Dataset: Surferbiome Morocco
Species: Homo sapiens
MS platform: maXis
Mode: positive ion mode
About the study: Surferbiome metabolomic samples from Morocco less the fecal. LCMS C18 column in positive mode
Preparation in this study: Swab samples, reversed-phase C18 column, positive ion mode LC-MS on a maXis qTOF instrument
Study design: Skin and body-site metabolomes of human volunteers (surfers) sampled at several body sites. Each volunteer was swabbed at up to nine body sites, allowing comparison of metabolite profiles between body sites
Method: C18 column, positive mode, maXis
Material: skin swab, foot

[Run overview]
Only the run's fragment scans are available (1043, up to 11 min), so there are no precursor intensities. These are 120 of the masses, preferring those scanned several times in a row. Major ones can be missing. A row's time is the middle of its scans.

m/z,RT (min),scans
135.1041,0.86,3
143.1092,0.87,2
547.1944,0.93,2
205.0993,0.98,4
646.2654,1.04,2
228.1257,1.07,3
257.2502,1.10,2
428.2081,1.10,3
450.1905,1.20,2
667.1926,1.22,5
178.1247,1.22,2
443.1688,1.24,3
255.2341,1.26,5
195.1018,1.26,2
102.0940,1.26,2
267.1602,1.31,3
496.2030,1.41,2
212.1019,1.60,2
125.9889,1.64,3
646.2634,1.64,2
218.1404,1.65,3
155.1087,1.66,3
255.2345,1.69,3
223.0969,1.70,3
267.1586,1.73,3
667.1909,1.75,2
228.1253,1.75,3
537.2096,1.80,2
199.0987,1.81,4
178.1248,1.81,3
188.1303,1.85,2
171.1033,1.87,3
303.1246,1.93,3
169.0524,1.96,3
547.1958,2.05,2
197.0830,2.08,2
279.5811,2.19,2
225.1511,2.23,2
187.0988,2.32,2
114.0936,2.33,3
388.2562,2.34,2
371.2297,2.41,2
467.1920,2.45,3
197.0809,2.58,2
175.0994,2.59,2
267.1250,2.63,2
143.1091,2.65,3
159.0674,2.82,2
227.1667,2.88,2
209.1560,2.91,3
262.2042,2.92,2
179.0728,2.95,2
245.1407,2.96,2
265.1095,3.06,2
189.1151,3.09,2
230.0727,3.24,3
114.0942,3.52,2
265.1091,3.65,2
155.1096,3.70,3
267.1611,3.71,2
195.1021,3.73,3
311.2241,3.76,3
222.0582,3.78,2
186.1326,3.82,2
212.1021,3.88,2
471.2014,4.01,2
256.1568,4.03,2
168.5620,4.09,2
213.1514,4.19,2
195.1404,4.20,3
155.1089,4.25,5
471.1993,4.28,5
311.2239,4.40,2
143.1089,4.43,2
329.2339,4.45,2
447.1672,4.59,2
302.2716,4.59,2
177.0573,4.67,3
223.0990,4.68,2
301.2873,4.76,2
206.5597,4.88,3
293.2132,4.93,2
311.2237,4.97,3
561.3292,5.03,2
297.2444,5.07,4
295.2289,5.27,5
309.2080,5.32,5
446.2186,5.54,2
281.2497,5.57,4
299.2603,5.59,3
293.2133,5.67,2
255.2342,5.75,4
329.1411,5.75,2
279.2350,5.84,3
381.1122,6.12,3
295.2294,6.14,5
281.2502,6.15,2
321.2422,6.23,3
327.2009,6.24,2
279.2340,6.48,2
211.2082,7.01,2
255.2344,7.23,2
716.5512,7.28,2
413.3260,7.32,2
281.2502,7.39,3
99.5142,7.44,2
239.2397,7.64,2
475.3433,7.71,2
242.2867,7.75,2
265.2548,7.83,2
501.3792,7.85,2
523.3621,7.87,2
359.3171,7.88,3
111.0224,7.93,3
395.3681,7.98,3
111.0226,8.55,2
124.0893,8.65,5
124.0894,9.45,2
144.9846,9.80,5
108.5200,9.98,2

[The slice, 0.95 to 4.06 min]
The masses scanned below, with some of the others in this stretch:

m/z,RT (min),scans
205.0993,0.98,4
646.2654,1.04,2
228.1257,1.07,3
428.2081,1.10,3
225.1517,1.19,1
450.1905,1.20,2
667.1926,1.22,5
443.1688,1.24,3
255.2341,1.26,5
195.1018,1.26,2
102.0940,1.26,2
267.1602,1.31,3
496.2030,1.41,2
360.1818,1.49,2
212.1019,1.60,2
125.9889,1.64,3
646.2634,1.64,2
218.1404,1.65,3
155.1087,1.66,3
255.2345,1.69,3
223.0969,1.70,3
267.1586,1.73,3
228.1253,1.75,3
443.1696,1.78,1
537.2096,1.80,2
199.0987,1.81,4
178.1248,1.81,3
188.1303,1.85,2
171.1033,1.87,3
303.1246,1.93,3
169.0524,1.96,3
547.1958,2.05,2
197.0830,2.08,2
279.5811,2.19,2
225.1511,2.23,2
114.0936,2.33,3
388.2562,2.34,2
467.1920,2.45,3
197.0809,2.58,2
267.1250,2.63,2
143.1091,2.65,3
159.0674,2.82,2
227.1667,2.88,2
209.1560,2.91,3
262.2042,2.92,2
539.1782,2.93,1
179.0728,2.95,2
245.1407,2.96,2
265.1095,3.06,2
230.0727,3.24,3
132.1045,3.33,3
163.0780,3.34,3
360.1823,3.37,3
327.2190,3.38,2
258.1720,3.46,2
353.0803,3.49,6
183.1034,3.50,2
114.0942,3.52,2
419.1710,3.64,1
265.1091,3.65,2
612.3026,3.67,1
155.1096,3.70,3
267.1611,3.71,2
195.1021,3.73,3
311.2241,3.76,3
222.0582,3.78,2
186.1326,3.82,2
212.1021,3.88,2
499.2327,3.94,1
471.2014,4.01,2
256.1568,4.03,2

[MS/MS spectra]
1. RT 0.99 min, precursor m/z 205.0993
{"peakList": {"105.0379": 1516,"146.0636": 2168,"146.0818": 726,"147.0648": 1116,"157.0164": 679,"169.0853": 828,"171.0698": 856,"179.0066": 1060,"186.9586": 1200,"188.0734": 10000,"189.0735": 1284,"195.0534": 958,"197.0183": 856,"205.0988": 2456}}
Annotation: C11H13N2O2+; most likely C11H12N2O2 as [M+H]+. No structure assigned.
Peaks:
188.0734 C11H10NO2+ loss of NH3
205.0988 C11H13N2O2+ (precursor)
Ranked candidates for C11H12N2O2 [M+H]+:
2-(1H-indol-3-ylmethylamino)acetic acid, O=C(O)CNCc1c[nH]c2ccccc12 43%
Tryptophan, NC(Cc1c[nH]c2ccccc12)C(=O)O 5%
other 52%

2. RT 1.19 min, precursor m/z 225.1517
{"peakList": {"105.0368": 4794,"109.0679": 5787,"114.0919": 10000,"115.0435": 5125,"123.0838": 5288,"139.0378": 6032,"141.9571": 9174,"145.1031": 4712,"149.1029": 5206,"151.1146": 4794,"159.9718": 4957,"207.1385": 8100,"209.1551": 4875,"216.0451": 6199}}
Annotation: By mass alone: 151.1146 C10H15O+.

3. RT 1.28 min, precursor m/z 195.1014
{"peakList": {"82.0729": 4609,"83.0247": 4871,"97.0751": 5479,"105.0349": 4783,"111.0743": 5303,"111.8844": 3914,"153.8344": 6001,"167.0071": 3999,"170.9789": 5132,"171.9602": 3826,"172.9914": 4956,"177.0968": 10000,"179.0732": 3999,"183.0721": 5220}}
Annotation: Tentative composition C9H16NaO3+. Another ion of the same compound would help confirm this. Some main peaks are unassigned, so the spectrum may be mixed.

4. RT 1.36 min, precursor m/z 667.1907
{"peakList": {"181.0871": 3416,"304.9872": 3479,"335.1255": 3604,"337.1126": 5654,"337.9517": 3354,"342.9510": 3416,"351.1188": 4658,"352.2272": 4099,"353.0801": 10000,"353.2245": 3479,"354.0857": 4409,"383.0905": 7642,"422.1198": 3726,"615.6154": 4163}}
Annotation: Formula candidates: C22H39N2O19S+ 0.08.

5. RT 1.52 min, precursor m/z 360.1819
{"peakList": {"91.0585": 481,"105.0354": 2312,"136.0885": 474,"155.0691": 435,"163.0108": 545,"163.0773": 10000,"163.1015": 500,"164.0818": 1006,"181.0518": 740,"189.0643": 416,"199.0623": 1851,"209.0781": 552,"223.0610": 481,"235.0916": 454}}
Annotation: The ion is C20H26NO5+.
Peaks:
105.0354 C7H5O+
163.0773 C10H11O2+
181.0518 C9H9O4+
199.0623 C9H11O5+
223.0610 C11H11O5+

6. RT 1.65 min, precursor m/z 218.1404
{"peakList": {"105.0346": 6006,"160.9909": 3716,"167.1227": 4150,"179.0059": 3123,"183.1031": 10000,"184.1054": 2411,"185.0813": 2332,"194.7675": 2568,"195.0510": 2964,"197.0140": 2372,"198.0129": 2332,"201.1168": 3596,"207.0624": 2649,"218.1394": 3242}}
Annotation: Tentative composition C10H20NO4+. Some main peaks are unassigned, so the spectrum may be mixed.

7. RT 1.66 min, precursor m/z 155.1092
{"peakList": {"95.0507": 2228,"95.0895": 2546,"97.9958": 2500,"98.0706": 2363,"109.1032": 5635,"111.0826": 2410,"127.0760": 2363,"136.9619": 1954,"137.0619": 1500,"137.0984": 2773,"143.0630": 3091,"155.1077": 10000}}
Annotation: Tentative composition C9H15O2+.
Peaks:
95.0507 C6H7O+ loss of C3H8O
109.1032 C8H13+ loss of CH2O2
111.0826 C7H11O+ loss of C2H4O
127.0760 C7H11O2+ loss of C2H4
137.0984 C9H13O+ loss of H2O
155.1077 C9H15O2+ (precursor)
Ranked candidates for C9H14O2 [M+H]+:
5-pentyl-3H-furan-2-one, CCCCCC1=CCC(=O)O1 27%
3-pentyl-2H-furan-5-one, CCCCCC1=CC(=O)OC1 8%
other 65%

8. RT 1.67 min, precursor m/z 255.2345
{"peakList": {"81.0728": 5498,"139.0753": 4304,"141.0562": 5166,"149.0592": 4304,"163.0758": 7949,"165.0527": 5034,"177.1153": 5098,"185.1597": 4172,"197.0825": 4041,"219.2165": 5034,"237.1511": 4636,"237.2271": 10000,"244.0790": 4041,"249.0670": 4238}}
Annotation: Tentative composition C16H31O2+. A better scan would help confirm this. Some main peaks are unassigned, so the spectrum may be mixed.

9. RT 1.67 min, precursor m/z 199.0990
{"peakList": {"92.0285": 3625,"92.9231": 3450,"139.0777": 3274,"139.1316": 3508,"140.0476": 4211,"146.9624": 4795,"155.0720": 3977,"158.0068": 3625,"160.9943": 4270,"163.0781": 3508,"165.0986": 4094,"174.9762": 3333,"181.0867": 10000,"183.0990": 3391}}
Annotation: The ion is C10H15O4+. A better scan would help confirm this. Some main peaks are unassigned, so the spectrum may be mixed.

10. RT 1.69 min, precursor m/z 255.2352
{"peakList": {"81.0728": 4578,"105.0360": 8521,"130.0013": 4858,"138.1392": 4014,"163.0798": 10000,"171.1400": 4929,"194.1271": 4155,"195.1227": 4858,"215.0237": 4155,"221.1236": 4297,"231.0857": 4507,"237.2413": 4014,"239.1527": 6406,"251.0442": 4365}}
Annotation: Tentative composition C16H31O2+. A better scan would help confirm this. Some main peaks are unassigned, so the spectrum may be mixed.

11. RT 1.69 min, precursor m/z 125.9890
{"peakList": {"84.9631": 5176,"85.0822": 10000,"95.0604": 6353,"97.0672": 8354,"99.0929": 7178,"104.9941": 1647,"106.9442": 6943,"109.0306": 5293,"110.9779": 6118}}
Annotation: Unknown.

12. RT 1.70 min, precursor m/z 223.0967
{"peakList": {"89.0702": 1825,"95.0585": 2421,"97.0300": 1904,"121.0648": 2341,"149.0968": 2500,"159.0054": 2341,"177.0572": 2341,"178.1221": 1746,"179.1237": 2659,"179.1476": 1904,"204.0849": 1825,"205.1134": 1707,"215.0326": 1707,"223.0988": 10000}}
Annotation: Precursor loses C2H2O3 to 149.0968. By mass alone: 89.0702 C3H9N2O+.

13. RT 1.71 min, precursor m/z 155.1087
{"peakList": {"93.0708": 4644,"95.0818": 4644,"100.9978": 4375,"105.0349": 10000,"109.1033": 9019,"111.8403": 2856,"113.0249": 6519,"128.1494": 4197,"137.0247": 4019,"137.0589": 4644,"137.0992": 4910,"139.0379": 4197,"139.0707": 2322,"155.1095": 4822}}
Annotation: Tentative composition C9H15O2+. Some main peaks are unassigned, so the spectrum may be mixed.

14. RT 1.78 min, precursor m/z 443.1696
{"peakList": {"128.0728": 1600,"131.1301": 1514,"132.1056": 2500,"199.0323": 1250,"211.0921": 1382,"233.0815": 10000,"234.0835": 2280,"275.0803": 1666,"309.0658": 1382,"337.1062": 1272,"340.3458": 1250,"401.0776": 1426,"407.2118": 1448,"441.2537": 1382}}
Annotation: By mass alone: 131.1301 C5H15N4+.

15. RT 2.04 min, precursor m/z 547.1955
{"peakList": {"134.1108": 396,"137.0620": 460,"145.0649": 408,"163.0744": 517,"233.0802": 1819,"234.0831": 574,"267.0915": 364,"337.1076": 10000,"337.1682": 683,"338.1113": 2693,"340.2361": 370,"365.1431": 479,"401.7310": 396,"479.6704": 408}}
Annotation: Formula candidates: C26H31N2O11+ 0.13.

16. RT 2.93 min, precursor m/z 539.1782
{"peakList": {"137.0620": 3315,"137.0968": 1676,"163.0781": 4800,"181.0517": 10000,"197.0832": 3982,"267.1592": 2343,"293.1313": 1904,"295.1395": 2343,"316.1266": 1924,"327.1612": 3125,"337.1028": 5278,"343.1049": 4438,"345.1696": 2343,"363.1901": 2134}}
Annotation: Tentative composition C25H31O13+.
Peaks:
137.0620 C8H9O2+
137.0968 C9H13O+
163.0781 C10H11O2+
181.0517 C9H9O4+
197.0832 C10H13O4+
267.1592 C15H23O4+
295.1395 C12H23O8+
327.1612 C20H23O4+
337.1028 C9H21O13+
343.1049 C15H19O9+
345.1696 C20H25O5+

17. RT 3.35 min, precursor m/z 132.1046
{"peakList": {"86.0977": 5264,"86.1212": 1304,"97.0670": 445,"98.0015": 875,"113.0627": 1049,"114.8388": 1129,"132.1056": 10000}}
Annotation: By mass alone: 86.0977 C5H12N+. Possible markers: 86.0977 (leucine or isoleucine immonium).

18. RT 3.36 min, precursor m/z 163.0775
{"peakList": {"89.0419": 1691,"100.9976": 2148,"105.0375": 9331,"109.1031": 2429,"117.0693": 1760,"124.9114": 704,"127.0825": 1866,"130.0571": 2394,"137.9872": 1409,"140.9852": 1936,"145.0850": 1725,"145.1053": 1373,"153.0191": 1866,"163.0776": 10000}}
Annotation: The ion is C10H11O2+. A better scan would help confirm this. Some main peaks are unassigned, so the spectrum may be mixed.

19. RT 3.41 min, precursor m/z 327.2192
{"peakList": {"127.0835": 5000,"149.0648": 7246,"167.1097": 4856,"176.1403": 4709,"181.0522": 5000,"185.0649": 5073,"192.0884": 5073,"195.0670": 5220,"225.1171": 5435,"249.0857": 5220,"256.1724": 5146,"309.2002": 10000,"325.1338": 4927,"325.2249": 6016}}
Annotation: Tentative composition C18H31O5+. A better scan would help confirm this. Some main peaks are unassigned, so the spectrum may be mixed.

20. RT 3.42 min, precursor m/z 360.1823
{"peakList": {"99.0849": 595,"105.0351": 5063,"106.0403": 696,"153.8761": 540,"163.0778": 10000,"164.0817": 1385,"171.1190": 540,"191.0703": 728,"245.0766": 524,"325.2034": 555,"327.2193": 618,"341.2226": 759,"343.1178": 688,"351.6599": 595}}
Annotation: Tentative composition C20H26NO5+.
Peaks:
105.0351 C7H5O+
163.0778 C10H11O2+
171.1190 C13H15+
191.0703 C11H11O3+

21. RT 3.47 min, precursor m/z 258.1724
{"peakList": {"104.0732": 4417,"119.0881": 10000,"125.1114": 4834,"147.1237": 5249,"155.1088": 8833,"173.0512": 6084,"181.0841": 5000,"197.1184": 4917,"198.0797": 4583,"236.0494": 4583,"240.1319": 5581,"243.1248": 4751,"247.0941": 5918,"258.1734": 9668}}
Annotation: Tentative composition C13H24NO4+. A better scan would help confirm this. Some main peaks are unassigned, so the spectrum may be mixed.

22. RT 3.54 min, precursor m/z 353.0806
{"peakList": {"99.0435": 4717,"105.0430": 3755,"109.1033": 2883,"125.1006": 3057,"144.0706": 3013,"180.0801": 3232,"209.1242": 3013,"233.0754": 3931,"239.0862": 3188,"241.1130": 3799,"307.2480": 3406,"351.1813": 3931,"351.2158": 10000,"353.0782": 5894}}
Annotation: By mass alone: 109.1033 C8H13+.

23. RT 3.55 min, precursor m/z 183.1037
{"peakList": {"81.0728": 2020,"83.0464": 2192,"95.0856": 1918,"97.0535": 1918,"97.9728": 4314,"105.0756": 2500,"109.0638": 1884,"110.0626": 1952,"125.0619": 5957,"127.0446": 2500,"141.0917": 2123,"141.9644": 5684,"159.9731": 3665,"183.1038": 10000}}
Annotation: Tentative composition C10H15O3+. Some main peaks are unassigned, so the spectrum may be mixed.

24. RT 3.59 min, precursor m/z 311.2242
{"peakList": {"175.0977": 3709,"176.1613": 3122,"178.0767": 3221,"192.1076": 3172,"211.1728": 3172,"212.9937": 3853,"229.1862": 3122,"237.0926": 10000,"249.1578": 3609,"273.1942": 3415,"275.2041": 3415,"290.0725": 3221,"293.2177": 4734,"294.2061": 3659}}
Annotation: Tentative composition C18H31O4+. A better scan would help confirm this. Some main peaks are unassigned, so the spectrum may be mixed.

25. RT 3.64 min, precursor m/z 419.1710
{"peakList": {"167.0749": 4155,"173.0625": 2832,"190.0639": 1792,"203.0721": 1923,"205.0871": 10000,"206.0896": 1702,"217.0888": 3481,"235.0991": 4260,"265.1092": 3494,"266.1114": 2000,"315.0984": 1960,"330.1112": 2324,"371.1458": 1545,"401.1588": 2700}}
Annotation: Tentatively syringaresinol, COc1cc(C2OCC3C(c4cc(OC)c(O)c(OC)c4)OCC23)cc(OC)c1O (C22H26O8, [M+H]+).
Peaks:
173.0625 C11H9O2+
203.0721 C12H11O3+
205.0871 C12H13O3+
217.0888 C13H13O3+
235.0991 C13H15O4+
265.1092 C14H17O5+
401.1588 C22H25O7+ loss of H2O
Ranked candidates:
syringaresinol, COc1cc(C2OCC3C(c4cc(OC)c(O)c(OC)c4)OCC23)cc(OC)c1O as [M+H]+ 62%
COc1cc(C2OC(c3cc(OC)c(O)c(OC)c3)C(CO)C2CO)cc(OC)c1O as [M+H-H2O]+ 3%
other 35%

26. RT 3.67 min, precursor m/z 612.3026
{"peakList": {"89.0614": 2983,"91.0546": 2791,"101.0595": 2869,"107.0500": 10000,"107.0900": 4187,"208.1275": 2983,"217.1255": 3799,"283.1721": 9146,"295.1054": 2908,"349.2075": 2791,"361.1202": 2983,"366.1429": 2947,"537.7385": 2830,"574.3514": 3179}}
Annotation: By mass alone: 89.0614 C4H9O2+. Possible markers: 89.0614 (polyethylene glycol unit).

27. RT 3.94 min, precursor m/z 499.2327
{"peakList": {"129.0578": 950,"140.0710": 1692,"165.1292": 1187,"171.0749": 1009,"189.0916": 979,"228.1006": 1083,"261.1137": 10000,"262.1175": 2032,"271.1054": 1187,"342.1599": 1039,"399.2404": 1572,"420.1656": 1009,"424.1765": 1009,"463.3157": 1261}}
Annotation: C26H36NaO8+; most likely C13H18O4 as [2M+Na]+. No structure assigned. Class: Benzene and substituted derivatives. Another ion of the same compound would help confirm this.
Peaks:
165.1292 C11H17O+

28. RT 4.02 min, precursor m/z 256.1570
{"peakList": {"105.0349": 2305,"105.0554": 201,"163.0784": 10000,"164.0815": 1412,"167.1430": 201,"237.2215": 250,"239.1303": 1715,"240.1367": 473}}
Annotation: C13H22NO4+; most likely C13H18O4 as [M+NH4]+. No structure assigned.
Peaks:
105.0349 C7H5O+
163.0784 C10H11O2+
239.1303 C13H19O4+ loss of NH3
Ranked candidates for C13H18O4 [M+NH4]+:
1-(1-hydroxypropan-2-yloxy)propan-2-yl benzoate, CC(CO)OCC(C)OC(=O)c1ccccc1 13%
1-(2-hydroxypropoxy)propan-2-yl benzoate, CC(O)COCC(C)OC(=O)c1ccccc1 10%
2-(2-hydroxypropoxy)propyl benzoate, CC(O)COC(C)COC(=O)c1ccccc1 8%
2-(1-hydroxypropan-2-yloxy)propyl benzoate, CC(CO)OC(C)COC(=O)c1ccccc1 5%
other 64%

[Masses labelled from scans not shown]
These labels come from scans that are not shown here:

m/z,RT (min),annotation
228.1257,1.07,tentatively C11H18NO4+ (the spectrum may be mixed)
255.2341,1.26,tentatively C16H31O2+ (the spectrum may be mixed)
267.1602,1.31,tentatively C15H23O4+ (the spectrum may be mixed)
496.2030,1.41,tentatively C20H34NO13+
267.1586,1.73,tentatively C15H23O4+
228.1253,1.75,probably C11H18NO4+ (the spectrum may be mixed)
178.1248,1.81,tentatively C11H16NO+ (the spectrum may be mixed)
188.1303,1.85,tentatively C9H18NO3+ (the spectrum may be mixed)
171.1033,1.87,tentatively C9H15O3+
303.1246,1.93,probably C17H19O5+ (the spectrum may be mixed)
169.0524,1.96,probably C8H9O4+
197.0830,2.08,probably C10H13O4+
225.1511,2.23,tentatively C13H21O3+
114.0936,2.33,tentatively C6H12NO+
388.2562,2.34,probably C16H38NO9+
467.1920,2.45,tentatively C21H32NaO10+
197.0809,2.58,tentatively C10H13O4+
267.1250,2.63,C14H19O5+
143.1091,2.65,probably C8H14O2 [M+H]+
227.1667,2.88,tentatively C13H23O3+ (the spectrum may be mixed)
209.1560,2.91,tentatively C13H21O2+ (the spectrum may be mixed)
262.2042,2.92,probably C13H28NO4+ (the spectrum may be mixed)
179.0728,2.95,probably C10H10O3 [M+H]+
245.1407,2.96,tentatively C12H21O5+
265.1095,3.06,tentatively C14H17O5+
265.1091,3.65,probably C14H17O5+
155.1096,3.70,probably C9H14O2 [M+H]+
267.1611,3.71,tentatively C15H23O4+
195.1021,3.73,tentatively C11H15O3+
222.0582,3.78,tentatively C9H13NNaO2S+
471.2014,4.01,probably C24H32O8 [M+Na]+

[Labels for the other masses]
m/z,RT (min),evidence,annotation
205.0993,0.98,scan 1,probably C11H12N2O2 [M+H]+
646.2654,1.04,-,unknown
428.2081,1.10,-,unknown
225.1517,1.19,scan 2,unknown
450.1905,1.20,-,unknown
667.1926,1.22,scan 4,unknown
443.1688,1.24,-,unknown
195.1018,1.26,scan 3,tentatively C9H16NaO3+ (the spectrum may be mixed)
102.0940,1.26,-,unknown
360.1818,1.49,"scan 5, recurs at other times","C20H26NO5+ (perhaps background, or a peak's tail)"
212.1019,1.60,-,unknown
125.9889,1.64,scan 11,unknown
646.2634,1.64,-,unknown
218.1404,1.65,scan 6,tentatively C10H20NO4+ (the spectrum may be mixed)
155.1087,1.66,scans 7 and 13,tentatively C9H15O2+
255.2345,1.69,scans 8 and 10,tentatively C16H31O2+ (the spectrum may be mixed)
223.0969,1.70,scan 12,unknown
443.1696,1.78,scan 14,unknown
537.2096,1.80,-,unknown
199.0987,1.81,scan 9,probably C10H15O4+ (the spectrum may be mixed)
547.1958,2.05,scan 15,unknown
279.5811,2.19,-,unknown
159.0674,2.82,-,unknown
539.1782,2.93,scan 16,tentatively C25H31O13+
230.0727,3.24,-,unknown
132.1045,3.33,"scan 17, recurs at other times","unknown (perhaps background, or a peak's tail)"
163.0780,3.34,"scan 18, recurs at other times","probably C10H11O2+ (the spectrum may be mixed) (perhaps background, or a peak's tail)"
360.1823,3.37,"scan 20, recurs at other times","tentatively C20H26NO5+ (perhaps background, or a peak's tail)"
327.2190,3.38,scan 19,tentatively C18H31O5+ (the spectrum may be mixed)
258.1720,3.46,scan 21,tentatively C13H24NO4+ (the spectrum may be mixed)
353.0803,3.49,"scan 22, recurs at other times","unknown (perhaps background, or a peak's tail)"
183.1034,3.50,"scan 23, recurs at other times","tentatively C10H15O3+ (the spectrum may be mixed) (perhaps background, or a peak's tail)"
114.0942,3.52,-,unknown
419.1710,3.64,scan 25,"tentatively syringaresinol, C22H26O8 [M+H]+"
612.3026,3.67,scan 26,unknown
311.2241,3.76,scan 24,tentatively C18H31O4+ (the spectrum may be mixed)
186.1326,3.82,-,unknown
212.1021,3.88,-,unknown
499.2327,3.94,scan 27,probably C13H18O4 [2M+Na]+
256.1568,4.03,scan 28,probably C13H18O4 [M+NH4]+